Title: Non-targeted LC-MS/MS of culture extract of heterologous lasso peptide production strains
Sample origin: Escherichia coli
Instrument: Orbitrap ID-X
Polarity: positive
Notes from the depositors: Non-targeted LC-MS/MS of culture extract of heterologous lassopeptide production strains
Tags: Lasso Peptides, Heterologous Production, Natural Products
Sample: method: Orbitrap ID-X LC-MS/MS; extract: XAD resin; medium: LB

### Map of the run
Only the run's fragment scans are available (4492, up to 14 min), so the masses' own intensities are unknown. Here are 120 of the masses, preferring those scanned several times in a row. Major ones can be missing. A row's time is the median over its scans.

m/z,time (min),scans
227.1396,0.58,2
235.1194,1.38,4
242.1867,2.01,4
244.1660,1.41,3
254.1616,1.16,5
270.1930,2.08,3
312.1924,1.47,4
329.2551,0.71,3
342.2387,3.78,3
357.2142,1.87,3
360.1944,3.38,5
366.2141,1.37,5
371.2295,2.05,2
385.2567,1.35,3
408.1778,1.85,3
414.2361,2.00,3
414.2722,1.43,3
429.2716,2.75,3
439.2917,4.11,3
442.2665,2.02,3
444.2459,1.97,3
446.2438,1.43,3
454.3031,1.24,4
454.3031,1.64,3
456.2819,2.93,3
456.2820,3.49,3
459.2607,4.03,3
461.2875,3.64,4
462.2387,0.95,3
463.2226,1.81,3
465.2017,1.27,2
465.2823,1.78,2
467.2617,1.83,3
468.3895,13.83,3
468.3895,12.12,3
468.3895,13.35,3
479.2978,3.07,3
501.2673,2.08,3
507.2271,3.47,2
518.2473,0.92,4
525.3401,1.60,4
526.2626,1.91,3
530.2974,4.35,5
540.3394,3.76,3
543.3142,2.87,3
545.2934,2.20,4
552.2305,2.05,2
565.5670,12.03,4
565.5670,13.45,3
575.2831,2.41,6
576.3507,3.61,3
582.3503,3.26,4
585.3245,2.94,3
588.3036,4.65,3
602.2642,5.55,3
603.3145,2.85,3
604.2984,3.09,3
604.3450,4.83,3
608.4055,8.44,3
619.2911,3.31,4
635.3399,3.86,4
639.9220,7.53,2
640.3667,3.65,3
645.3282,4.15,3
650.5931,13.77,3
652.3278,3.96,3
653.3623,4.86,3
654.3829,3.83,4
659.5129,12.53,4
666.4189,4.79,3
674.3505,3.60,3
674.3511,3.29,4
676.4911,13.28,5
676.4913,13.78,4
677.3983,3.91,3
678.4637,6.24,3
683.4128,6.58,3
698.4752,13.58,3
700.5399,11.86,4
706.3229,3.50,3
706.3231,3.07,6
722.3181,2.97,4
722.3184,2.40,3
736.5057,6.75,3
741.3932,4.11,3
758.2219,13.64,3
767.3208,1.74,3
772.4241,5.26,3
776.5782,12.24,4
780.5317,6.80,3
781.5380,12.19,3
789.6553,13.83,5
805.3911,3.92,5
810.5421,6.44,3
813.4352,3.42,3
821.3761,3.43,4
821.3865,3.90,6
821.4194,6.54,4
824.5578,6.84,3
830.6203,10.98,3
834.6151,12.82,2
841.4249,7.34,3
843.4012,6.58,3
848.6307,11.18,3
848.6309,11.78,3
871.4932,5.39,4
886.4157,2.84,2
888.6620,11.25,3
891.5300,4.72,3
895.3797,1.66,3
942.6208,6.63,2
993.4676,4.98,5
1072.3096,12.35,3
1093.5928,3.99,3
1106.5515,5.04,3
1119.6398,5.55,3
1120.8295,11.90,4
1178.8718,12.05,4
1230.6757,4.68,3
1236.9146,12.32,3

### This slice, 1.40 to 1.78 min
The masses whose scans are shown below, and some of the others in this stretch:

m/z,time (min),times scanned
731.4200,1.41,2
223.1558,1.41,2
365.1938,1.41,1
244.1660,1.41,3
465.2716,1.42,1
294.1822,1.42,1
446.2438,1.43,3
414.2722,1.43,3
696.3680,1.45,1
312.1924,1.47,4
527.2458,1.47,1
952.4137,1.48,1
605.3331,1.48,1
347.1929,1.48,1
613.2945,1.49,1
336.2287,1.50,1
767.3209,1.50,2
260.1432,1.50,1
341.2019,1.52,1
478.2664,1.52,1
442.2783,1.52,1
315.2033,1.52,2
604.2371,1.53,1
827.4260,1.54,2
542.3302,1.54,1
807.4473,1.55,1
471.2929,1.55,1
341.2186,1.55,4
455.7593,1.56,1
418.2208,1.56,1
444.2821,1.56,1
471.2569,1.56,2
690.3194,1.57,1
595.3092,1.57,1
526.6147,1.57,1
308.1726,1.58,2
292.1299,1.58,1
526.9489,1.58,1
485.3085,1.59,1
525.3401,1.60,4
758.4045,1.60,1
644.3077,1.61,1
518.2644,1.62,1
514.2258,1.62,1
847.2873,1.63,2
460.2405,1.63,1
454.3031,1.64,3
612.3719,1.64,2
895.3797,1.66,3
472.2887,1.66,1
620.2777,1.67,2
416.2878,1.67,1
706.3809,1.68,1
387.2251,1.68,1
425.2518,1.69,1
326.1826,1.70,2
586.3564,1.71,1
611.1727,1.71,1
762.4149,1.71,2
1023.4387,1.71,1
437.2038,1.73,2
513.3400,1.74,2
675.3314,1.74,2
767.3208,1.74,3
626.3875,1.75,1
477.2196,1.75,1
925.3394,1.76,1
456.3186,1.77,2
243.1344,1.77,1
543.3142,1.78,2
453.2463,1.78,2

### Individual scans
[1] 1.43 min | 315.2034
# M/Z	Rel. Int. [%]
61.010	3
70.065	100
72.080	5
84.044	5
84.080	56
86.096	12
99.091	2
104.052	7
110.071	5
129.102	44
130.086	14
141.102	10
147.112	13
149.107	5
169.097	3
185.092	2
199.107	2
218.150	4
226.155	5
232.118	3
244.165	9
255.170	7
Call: [M+H]+ of C14H26N4O4. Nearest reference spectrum alanylprolyllysine, CC(N)C(=O)N1CCCC1C(=O)NC(CCCCN)C(=O)O; the fit is partial, so an isomer is as likely. (Organic Polymers / Polypeptides).
Fragment ions: 244.165: C11H22N3O3+; 226.155: C11H20N3O2+; 169.097: C8H13N2O2+; 147.112: C6H15N2O2+; 141.102: C7H13N2O+; 130.086: C6H12NO2+; 129.102: C6H13N2O+; 99.091: C5H11N2+; 84.080: C5H10N+; 70.065: C4H8N+

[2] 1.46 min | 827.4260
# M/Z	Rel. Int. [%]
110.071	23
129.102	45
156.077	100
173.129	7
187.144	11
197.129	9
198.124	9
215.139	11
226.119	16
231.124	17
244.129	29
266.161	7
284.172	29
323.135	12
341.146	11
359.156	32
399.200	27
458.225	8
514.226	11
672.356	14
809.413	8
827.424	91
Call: By mass alone: 173.129 C8H17N2O2+, 156.077 C6H10N3O2+, 129.102 C6H13N2O+, 110.071 C5H8N3+. Commonly read as 110.071 (histidine immonium), though other structures fit. Formula: undetermined. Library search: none.

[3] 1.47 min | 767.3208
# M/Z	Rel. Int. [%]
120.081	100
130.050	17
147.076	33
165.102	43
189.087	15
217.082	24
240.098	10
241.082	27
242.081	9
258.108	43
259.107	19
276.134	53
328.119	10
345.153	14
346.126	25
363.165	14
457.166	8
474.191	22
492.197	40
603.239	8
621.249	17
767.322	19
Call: Likely formula C32H46N8O14 ([M+H]+, ion C32H47N8O14+). Likely class: Polypeptides.
Fragment ions: 767.322: precursor; 492.197: C23H30N3O9+; 345.153: C16H25O8+; 276.134: C14H18N3O3+; 259.107: C14H15N2O3+; 258.108: C10H16N3O5+; 242.081: C14H12NO3+; 241.082: C10H13N2O5+; 240.098: C10H14N3O4+; 217.082: C8H13N2O5+; 189.087: C7H13N2O4+; 165.102: C9H13N2O+; 147.076: C5H11N2O3+; 130.050: C5H8NO3+; 120.081: C8H10N+
Ranked candidates for C32H46N8O14 [M+H]+: 0.48 NC(=O)CCC(NC(=O)C(CCC(=O)O)NC(=O)C(CCC(=O)O)NC(=O)C(CO)NC(=O)C(CCC(N)=O)NC(=O)C(N)Cc1ccccc1)C(=O)O; 0.52 other

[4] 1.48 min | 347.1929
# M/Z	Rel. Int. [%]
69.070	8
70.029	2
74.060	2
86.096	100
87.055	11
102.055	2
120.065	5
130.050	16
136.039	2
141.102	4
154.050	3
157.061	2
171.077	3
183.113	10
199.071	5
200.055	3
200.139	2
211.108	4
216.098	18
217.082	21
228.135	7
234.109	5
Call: [M+H]+ of C14H26N4O6; a weak lead is Ile-Asn-Thr, CCC(C)C(N)C(=O)NC(CC(N)=O)C(=O)NC(C(=O)O)C(C)O or something close to it. Likely class: Polypeptides.
Fragment ions: 234.109: C8H16N3O5+; 228.135: C10H18N3O3+; 217.082: C8H13N2O5+; 216.098: C8H14N3O4+; 211.108: C10H15N2O3+; 199.071: C8H11N2O4+; 183.113: C9H15N2O2+; 130.050: C5H8NO3+; 120.065: C4H10NO3+; 87.055: C3H7N2O+; 86.096: C5H12N+; 69.070: C5H9+
Ranked candidates for C14H26N4O6 [M+H]+: 0.42 Ile-Asn-Thr, CCC(C)C(N)C(=O)NC(CC(N)=O)C(=O)NC(C(=O)O)C(C)O; 0.07 Leu-Asn-Thr, CC(C)CC(N)C(=O)NC(CC(N)=O)C(=O)NC(C(=O)O)C(C)O; 0.51 other

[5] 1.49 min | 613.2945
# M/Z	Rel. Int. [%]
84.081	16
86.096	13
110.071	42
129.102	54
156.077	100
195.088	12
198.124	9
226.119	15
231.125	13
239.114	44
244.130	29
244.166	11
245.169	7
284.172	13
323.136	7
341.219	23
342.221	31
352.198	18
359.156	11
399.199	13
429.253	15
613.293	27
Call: Likely formula C25H40N8O10 ([M+H]+, ion C25H41N8O10+). This scan alone may not settle the call.
Fragment ions: 613.293: precursor; 399.199: C16H27N6O6+; 284.172: C12H22N5O3+; 244.166: C11H22N3O3+; 239.114: C10H15N4O3+; 231.125: C12H15N4O+; 226.119: C10H16N3O3+; 198.124: C9H16N3O2+; 195.088: C8H11N4O2+; 156.077: C6H10N3O2+; 129.102: C6H13N2O+; 110.071: C5H8N3+; 86.096: C5H12N+; 84.081: C5H10N+

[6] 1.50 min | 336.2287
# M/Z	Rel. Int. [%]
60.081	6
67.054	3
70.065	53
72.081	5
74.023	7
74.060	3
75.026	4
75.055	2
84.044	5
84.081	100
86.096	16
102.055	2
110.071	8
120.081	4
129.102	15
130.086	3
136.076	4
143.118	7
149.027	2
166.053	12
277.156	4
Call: Tentative formulas, best first: C18H30N3O3+ 0.63. The first would be C18H29N3O3 as [M+H]+. Under C18H30N3O3+: fragment formulas: 143.118 C7H15N2O+, 136.076 C8H10NO+, 129.102 C6H13N2O+, 120.081 C8H10N+, 110.071 C5H8N3+, 86.096 C5H12N+, 84.081 C5H10N+, 84.044 C4H6NO+, 74.023 C2H4NO2+, 72.081 C4H10N+, 70.065 C4H8N+, 60.081 C3H10N+. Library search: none.

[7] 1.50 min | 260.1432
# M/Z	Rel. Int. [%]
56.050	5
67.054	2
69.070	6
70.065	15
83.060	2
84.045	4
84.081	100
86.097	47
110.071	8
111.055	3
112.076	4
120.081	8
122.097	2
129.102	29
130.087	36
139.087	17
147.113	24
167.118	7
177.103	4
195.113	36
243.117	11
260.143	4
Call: Likely formula C11H21N3O2S ([M+H]+, ion C11H22N3O2S+).
Fragment ions: 260.143: precursor; 243.117: C11H19N2O2S+; 195.113: C10H15N2O2+; 167.118: C9H15N2O+; 147.113: C6H15N2O2+; 139.087: C7H11N2O+; 130.087: C6H12NO2+; 129.102: C6H13N2O+; 120.081: C8H10N+; 112.076: C6H10NO+; 110.071: C5H8N3+; 86.097: C5H12N+; 84.081: C5H10N+; 84.045: C4H6NO+; 70.065: C4H8N+; 69.070: C5H9+; 56.050: C3H6N+
Ranked candidates for C11H21N3O2S [M+H]+: 0.10 CSCCC1NC(=O)C(CCCCN)NC1=O (in silico); 0.90 other

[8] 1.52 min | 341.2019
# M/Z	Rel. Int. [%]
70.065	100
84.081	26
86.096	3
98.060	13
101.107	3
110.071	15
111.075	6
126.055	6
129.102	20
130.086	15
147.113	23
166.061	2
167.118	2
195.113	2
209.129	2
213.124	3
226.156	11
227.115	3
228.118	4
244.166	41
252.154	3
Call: Likely formula C15H25N5O4 ([M+H]+, ion C15H26N5O4+). Likely class: Polypeptides. The selected precursor is its M+1 isotope peak.

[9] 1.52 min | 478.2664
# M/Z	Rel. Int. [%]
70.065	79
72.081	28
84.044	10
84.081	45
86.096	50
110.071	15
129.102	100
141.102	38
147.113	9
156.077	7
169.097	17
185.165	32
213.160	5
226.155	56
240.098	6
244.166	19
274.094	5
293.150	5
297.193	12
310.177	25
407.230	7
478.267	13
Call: Likely formula C23H35N5O6 ([M+H]+, ion C23H36N5O6+).
Fragment ions: 478.267: precursor; 407.230: C20H31N4O5+; 310.177: C15H24N3O4+; 297.193: C14H25N4O3+; 293.150: C15H21N2O4+; 274.094: C12H12N5O3+; 244.166: C11H22N3O3+; 240.098: C10H14N3O4+; 226.155: C11H20N3O2+; 213.160: C11H21N2O2+; 185.165: C10H21N2O+; 169.097: C8H13N2O2+; 156.077: C6H10N3O2+; 147.113: C6H15N2O2+; 141.102: C7H13N2O+; 129.102: C6H13N2O+; 110.071: C5H8N3+; 86.096: C5H12N+; 84.081: C5H10N+; 84.044: C4H6NO+; 72.081: C4H10N+; 70.065: C4H8N+
Ranked candidates for C23H35N5O6 [M+H]+: 0.07 CC(N)C(=O)N1CCCC1C(=O)N1CCCC1C(=O)N1CCCC1C(=O)N1CCCC1C(=O)O; 0.05 CC(N)C(=O)N1CCCC1C(=O)NC(CCCCN)C(=O)NC(Cc1ccc(O)cc1)C(=O)O (in silico); 0.88 other

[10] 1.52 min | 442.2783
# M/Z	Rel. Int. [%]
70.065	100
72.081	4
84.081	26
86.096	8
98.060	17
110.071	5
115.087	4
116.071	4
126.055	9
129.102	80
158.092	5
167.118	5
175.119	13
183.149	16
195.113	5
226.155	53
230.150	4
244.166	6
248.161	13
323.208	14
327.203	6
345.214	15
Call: Best ion formula, uncertain: C19H36N7O5+.
Fragment ions: 345.214: C15H29N4O5+; 327.203: C15H27N4O4+; 323.208: C16H27N4O3+; 248.161: C10H22N3O4+; 244.166: C11H22N3O3+; 226.155: C11H20N3O2+; 195.113: C10H15N2O2+; 183.149: C10H19N2O+; 175.119: C6H15N4O2+; 167.118: C9H15N2O+; 158.092: C6H12N3O2+; 129.102: C6H13N2O+; 126.055: C6H8NO2+; 115.087: C5H11N2O+; 110.071: C5H8N3+; 98.060: C5H8NO+; 86.096: C5H12N+; 84.081: C5H10N+; 72.081: C4H10N+; 70.065: C4H8N+

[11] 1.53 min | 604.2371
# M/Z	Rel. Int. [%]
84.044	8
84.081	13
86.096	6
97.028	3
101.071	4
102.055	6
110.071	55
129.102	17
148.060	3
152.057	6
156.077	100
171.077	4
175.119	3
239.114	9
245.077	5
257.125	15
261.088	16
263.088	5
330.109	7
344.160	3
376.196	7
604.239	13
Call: By mass alone: 156.077 C6H10N3O2+, 129.102 C6H13N2O+, 110.071 C5H8N3+, 102.055 C4H8NO2+, 86.096 C5H12N+, 84.081 C5H10N+, 84.044 C4H6NO+. Commonly read as 110.071 (histidine immonium), though other structures fit. Formula: undetermined. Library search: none.

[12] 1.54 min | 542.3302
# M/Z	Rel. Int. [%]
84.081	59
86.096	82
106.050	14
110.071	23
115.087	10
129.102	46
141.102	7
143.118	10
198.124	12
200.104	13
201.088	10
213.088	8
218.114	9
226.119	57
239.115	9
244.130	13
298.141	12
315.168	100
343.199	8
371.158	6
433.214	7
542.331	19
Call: Likely formula C24H43N7O7 ([M+H]+, ion C24H44N7O7+).
Fragment ions: 542.331: precursor; 315.168: C15H25NO6+•; 298.141: C14H16N7O+; 226.119: C10H16N3O3+; 200.104: C8H14N3O3+; 198.124: C9H16N3O2+; 143.118: C7H15N2O+; 141.102: C7H13N2O+; 129.102: C6H13N2O+; 115.087: C5H11N2O+; 110.071: C5H8N3+; 106.050: C3H8NO3+; 86.096: C5H12N+; 84.081: C5H10N+

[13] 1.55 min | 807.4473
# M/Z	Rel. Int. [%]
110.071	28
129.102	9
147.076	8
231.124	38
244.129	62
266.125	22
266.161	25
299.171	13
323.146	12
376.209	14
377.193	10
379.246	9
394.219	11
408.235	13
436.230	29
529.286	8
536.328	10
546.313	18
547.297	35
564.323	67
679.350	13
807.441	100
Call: By mass alone: 147.076 C5H11N2O3+, 110.071 C5H8N3+. Commonly read as 110.071 (histidine immonium), though other structures fit. Formula: undetermined. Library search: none.

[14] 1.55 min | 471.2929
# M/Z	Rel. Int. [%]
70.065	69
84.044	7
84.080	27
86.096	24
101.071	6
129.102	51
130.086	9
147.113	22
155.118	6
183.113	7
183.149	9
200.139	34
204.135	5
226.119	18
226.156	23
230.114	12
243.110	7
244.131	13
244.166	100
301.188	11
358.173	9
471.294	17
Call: By mass alone: 155.118 C8H15N2O+, 147.113 C6H15N2O2+, 101.071 C4H9N2O+, 86.096 C5H12N+, 84.080 C5H10N+, 84.044 C4H6NO+, 70.065 C4H8N+. Commonly read as 86.096 (leucine or isoleucine immonium), 84.080 (lysine or pipecolate immonium), 70.065 (proline immonium), though other structures fit. Tentative formulas, best first: C21H39N6O6+ 0.12. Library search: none.

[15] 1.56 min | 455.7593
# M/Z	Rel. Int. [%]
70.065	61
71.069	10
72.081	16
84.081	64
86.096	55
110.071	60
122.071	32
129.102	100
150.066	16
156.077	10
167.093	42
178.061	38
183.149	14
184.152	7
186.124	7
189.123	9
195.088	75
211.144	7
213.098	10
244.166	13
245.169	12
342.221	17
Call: By mass alone: 167.093 C7H11N4O+, 156.077 C6H10N3O2+, 129.102 C6H13N2O+, 122.071 C6H8N3+, 110.071 C5H8N3+, 86.096 C5H12N+, 84.081 C5H10N+, 72.081 C4H10N+, 70.065 C4H8N+. Commonly read as 110.071 (histidine immonium), 86.096 (leucine or isoleucine immonium), 84.081 (lysine or pipecolate immonium), though other structures fit. Formula: undetermined. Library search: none.

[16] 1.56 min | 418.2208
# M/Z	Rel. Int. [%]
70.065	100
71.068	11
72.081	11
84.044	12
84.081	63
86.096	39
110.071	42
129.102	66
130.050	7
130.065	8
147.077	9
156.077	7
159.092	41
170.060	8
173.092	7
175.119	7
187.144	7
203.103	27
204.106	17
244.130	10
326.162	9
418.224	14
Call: By mass alone: 173.092 C7H13N2O3+, 159.092 C10H11N2+, 156.077 C6H10N3O2+, 147.077 C5H11N2O3+, 130.065 C9H8N+, 130.050 C5H8NO3+, 129.102 C6H13N2O+, 110.071 C5H8N3+, 86.096 C5H12N+, 84.081 C5H10N+, 84.044 C4H6NO+, 72.081 C4H10N+, 70.065 C4H8N+. Commonly read as 159.092 (tryptophan immonium), 110.071 (histidine immonium), 86.096 (leucine or isoleucine immonium), though other structures fit. Formula: undetermined. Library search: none.

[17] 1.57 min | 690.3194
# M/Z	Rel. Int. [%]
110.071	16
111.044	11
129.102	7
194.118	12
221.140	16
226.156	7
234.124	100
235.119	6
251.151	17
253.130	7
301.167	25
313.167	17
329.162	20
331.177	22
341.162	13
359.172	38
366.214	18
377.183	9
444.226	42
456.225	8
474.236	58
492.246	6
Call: Precursor loses C12H20O10 to 366.214. By mass alone: 129.102 C6H13N2O+, 111.044 C6H7O2+, 110.071 C5H8N3+. Commonly read as 110.071 (histidine immonium), though other structures fit. Tentative formulas, best first: C41H44N3O7+ 0.10. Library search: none.

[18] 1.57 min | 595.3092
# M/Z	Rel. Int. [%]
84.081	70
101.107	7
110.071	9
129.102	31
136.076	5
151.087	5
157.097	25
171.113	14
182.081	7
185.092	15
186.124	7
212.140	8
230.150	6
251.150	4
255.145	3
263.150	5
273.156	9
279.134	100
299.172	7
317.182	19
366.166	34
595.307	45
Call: Likely formula C27H42N6O9 ([M+H]+, ion C27H43N6O9+).
Fragment ions: 595.307: precursor; 366.166: C17H24N3O6+; 317.182: C13H25N4O5+; 299.172: C13H23N4O4+; 273.156: C11H21N4O4+; 263.150: C13H19N4O2+; 251.150: C12H19N4O2+; 230.150: C10H20N3O3+; 212.140: C10H18N3O2+; 186.124: C8H16N3O2+; 185.092: C8H13N2O3+; 182.081: C9H12NO3+; 171.113: C8H15N2O2+; 157.097: C7H13N2O2+; 151.087: C8H11N2O+; 136.076: C8H10NO+; 129.102: C6H13N2O+; 110.071: C5H8N3+; 101.107: C5H13N2+; 84.081: C5H10N+
Ranked candidates for C27H42N6O9 [M+H]+: 0.10 CC(O)C(NC(=O)C(N)Cc1ccc(O)cc1)C(=O)N1CCCC1C(=O)NC(CCCCN)C(=O)NC(CO)C(=O)O; 0.08 CC(O)C(N)C(=O)NC(CO)C(=O)NC(CCCCN)C(=O)N1CCCC1C(=O)NC(Cc1ccc(O)cc1)C(=O)O (in silico); 0.82 other

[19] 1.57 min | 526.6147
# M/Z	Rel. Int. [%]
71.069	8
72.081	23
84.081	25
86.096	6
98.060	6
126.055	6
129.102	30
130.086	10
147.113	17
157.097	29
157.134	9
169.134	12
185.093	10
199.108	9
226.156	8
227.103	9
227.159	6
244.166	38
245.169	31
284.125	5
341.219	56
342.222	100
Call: By mass alone: 169.134 C9H17N2O+, 157.134 C8H17N2O+, 157.097 C7H13N2O2+, 147.113 C6H15N2O2+, 130.086 C6H12NO2+, 129.102 C6H13N2O+, 126.055 C6H8NO2+, 98.060 C5H8NO+, 86.096 C5H12N+, 84.081 C5H10N+, 72.081 C4H10N+. Commonly read as 84.081 (lysine or pipecolate immonium), though other structures fit. Formula: undetermined. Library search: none.

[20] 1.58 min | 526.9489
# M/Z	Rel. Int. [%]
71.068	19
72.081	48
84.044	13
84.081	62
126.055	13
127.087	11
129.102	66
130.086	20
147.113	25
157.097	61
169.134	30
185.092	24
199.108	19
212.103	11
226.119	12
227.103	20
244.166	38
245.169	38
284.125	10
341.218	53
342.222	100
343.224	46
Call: By mass alone: 169.134 C9H17N2O+, 157.097 C7H13N2O2+, 147.113 C6H15N2O2+, 130.086 C6H12NO2+, 129.102 C6H13N2O+, 127.087 C6H11N2O+, 126.055 C6H8NO2+, 84.081 C5H10N+, 84.044 C4H6NO+, 72.081 C4H10N+. Commonly read as 84.081 (lysine or pipecolate immonium), though other structures fit. Formula: undetermined. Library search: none.

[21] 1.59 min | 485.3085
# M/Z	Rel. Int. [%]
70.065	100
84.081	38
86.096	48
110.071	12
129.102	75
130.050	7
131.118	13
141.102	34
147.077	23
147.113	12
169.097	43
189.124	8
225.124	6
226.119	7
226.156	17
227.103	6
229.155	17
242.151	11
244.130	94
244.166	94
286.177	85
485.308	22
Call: Likely formula C22H40N6O6 ([M+H]+, ion C22H41N6O6+).
Fragment ions: 485.308: precursor; 286.177: C13H24N3O4+; 244.166: C11H22N3O3+; 244.130: C10H18N3O4+; 242.151: C11H20N3O3+; 229.155: C11H21N2O3+; 226.156: C11H20N3O2+; 226.119: C10H16N3O3+; 225.124: C11H17N2O3+; 189.124: C8H17N2O3+; 169.097: C8H13N2O2+; 147.113: C6H15N2O2+; 147.077: C5H11N2O3+; 141.102: C7H13N2O+; 131.118: C6H15N2O+; 130.050: C5H8NO3+; 129.102: C6H13N2O+; 110.071: C5H8N3+; 86.096: C5H12N+; 84.081: C5H10N+; 70.065: C4H8N+
Ranked candidates for C22H40N6O6 [M+H]+: 0.07 CCC(C)C(N)C(=O)NC(CCC(N)=O)C(=O)N1CCCC1C(=O)NC(CCCCN)C(=O)O (in silico); 0.05 CC(C)CC(N)C(=O)NC(CCC(N)=O)C(=O)N1CCCC1C(=O)NC(CCCCN)C(=O)O (in silico); 0.88 other

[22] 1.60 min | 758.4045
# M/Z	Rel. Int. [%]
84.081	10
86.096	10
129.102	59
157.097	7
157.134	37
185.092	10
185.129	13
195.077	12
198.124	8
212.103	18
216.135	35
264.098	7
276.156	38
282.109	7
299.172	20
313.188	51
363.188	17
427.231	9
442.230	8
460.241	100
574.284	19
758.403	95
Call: By mass alone: 157.134 C8H17N2O+, 157.097 C7H13N2O2+, 129.102 C6H13N2O+, 86.096 C5H12N+, 84.081 C5H10N+. Tentative formulas, best first: C31H60N5O16+ 0.15. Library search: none.

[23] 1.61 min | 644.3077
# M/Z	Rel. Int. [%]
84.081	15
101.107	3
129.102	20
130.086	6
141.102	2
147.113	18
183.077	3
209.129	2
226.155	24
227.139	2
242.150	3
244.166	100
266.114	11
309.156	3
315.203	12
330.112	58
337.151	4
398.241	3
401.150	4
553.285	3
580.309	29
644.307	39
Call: Best ion formula, uncertain: C27H46N7O9S+.
Fragment ions: 644.307: precursor; 580.309: C26H42N7O8+; 315.203: C14H27N4O4+; 244.166: C11H22N3O3+; 226.155: C11H20N3O2+; 147.113: C6H15N2O2+; 130.086: C6H12NO2+; 129.102: C6H13N2O+; 84.081: C5H10N+

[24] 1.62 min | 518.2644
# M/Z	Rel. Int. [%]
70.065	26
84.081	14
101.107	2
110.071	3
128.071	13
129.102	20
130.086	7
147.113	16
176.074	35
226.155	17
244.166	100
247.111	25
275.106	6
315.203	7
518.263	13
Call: Likely formula C22H39N5O7S ([M+H]+, ion C22H40N5O7S+). Likely class: Polypeptides.
Fragment ions: 518.263: precursor; 315.203: C14H27N4O4+; 244.166: C11H22N3O3+; 226.155: C11H20N3O2+; 176.074: C7H14NO2S+; 147.113: C6H15N2O2+; 130.086: C6H12NO2+; 129.102: C6H13N2O+; 128.071: C6H10NO2+; 84.081: C5H10N+; 70.065: C4H8N+

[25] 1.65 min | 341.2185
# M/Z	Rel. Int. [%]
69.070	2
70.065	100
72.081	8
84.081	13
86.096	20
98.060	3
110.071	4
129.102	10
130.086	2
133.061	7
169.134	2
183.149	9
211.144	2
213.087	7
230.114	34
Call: Likely prolylprolyllysine, NCCCCC(NC(=O)C1CCCN1C(=O)C1CCCN1)C(=O)O or a close isomer (C16H28N4O4, [M+H]+). Likely class: Polypeptides.
Fragment ions: 230.114: C9H16N3O4+; 213.087: C9H13N2O4+; 183.149: C10H19N2O+; 133.061: C4H9N2O3+; 129.102: C6H13N2O+; 110.071: C5H8N3+; 86.096: C5H12N+; 84.081: C5H10N+; 72.081: C4H10N+; 70.065: C4H8N+
Ranked candidates for C16H28N4O4 [M+H]+: 0.32 prolylprolyllysine, NCCCCC(NC(=O)C1CCCN1C(=O)C1CCCN1)C(=O)O; 0.68 other

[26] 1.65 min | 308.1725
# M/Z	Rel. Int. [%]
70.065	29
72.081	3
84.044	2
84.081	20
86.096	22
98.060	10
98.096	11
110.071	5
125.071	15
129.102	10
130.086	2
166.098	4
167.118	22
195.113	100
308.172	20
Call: Tentative formulas, best first: C14H22N5O3+ 0.55. The first would be C14H21N5O3 as [M+H]+. Under C14H22N5O3+: assigned ions: 195.113 C10H15N2O2+, 167.118 C9H15N2O+, 129.102 C6H13N2O+, 125.071 C6H9N2O+, 110.071 C5H8N3+, 98.096 C6H12N+, 98.060 C5H8NO+, 86.096 C5H12N+, 84.081 C5H10N+, 70.065 C4H8N+. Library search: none.

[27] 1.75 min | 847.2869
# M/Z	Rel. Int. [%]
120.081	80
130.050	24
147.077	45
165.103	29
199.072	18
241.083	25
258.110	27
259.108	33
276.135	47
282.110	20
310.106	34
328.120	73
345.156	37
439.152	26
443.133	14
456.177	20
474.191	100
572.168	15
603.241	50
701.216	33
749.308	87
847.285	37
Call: Likely formula C32H47N8O17P ([M+H]+, ion C32H48N8O17P+).
Fragment ions: 847.285: precursor; 749.308: C32H45N8O13+; 165.103: C9H13N2O+; 147.077: C5H11N2O3+; 130.050: C5H8NO3+; 120.081: C8H10N+
Ranked candidates for C32H47N8O17P [M+H]+: 0.14 NC(=O)CCC(NC(=O)C(CCC(=O)O)NC(=O)C(CCC(=O)O)NC(=O)C(COP(=O)(O)O)NC(=O)C(CCC(N)=O)NC(=O)C(N)Cc1ccccc1)C(=O)O (in silico); 0.86 other

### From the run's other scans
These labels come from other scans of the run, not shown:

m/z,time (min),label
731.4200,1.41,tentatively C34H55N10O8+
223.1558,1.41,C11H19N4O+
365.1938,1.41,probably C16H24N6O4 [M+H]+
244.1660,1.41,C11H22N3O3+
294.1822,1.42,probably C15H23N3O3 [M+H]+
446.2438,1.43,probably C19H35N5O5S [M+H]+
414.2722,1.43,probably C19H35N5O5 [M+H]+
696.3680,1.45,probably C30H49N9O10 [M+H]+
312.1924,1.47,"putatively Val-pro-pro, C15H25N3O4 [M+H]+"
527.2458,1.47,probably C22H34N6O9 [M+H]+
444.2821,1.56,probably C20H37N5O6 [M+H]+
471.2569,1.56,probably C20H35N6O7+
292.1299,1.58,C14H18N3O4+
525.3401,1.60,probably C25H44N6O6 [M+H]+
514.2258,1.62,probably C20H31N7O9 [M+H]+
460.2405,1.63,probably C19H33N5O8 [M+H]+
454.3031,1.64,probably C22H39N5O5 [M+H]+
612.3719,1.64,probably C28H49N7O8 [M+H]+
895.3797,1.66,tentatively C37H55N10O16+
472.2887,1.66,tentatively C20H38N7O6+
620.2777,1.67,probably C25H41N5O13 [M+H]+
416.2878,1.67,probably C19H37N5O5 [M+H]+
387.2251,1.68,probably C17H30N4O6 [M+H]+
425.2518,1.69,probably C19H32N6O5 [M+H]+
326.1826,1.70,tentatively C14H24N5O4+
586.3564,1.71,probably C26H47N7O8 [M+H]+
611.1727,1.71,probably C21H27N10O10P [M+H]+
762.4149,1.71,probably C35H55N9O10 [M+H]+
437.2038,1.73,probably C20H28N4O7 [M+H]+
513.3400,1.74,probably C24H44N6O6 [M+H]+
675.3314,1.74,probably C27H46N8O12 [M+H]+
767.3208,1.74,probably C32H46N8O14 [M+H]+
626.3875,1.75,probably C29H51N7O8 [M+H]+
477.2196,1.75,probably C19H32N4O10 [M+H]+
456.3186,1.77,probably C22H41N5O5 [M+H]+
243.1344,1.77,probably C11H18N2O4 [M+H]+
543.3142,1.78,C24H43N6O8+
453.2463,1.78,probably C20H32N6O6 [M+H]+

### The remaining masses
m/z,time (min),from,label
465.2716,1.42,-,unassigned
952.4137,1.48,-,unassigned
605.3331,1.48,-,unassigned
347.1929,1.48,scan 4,"tentatively Ile-Asn-Thr or an isomer, C14H26N4O6 [M+H]+"
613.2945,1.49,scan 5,probably C25H40N8O10 [M+H]+
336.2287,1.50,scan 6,unassigned
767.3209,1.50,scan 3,probably C32H46N8O14 [M+H]+
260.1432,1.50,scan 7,probably C11H21N3O2S [M+H]+
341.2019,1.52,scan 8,perhaps an isotope peak of C15H26N5O4+
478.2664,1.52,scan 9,probably C23H35N5O6 [M+H]+
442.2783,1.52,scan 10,tentatively C19H36N7O5+
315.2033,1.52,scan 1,"tentatively alanylprolyllysine or an isomer, C14H26N4O4 [M+H]+"
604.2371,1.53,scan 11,unassigned
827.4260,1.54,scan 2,unassigned
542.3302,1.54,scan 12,probably C24H43N7O7 [M+H]+
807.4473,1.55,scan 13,unassigned
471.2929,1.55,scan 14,unassigned
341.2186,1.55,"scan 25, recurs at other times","likely prolylprolyllysine or an isomer, C16H28N4O4 [M+H]+ (perhaps background, or a peak's tail)"
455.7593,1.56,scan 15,unassigned
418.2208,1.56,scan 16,unassigned
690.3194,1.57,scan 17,unassigned
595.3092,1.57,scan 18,probably C27H42N6O9 [M+H]+
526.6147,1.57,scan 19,unassigned
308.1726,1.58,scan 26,unassigned
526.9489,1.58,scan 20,unassigned
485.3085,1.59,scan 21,probably C22H40N6O6 [M+H]+
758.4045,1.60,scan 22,unassigned
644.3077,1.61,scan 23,tentatively C27H46N7O9S+
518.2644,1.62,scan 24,probably C22H39N5O7S [M+H]+
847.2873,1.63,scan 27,probably C32H47N8O17P [M+H]+
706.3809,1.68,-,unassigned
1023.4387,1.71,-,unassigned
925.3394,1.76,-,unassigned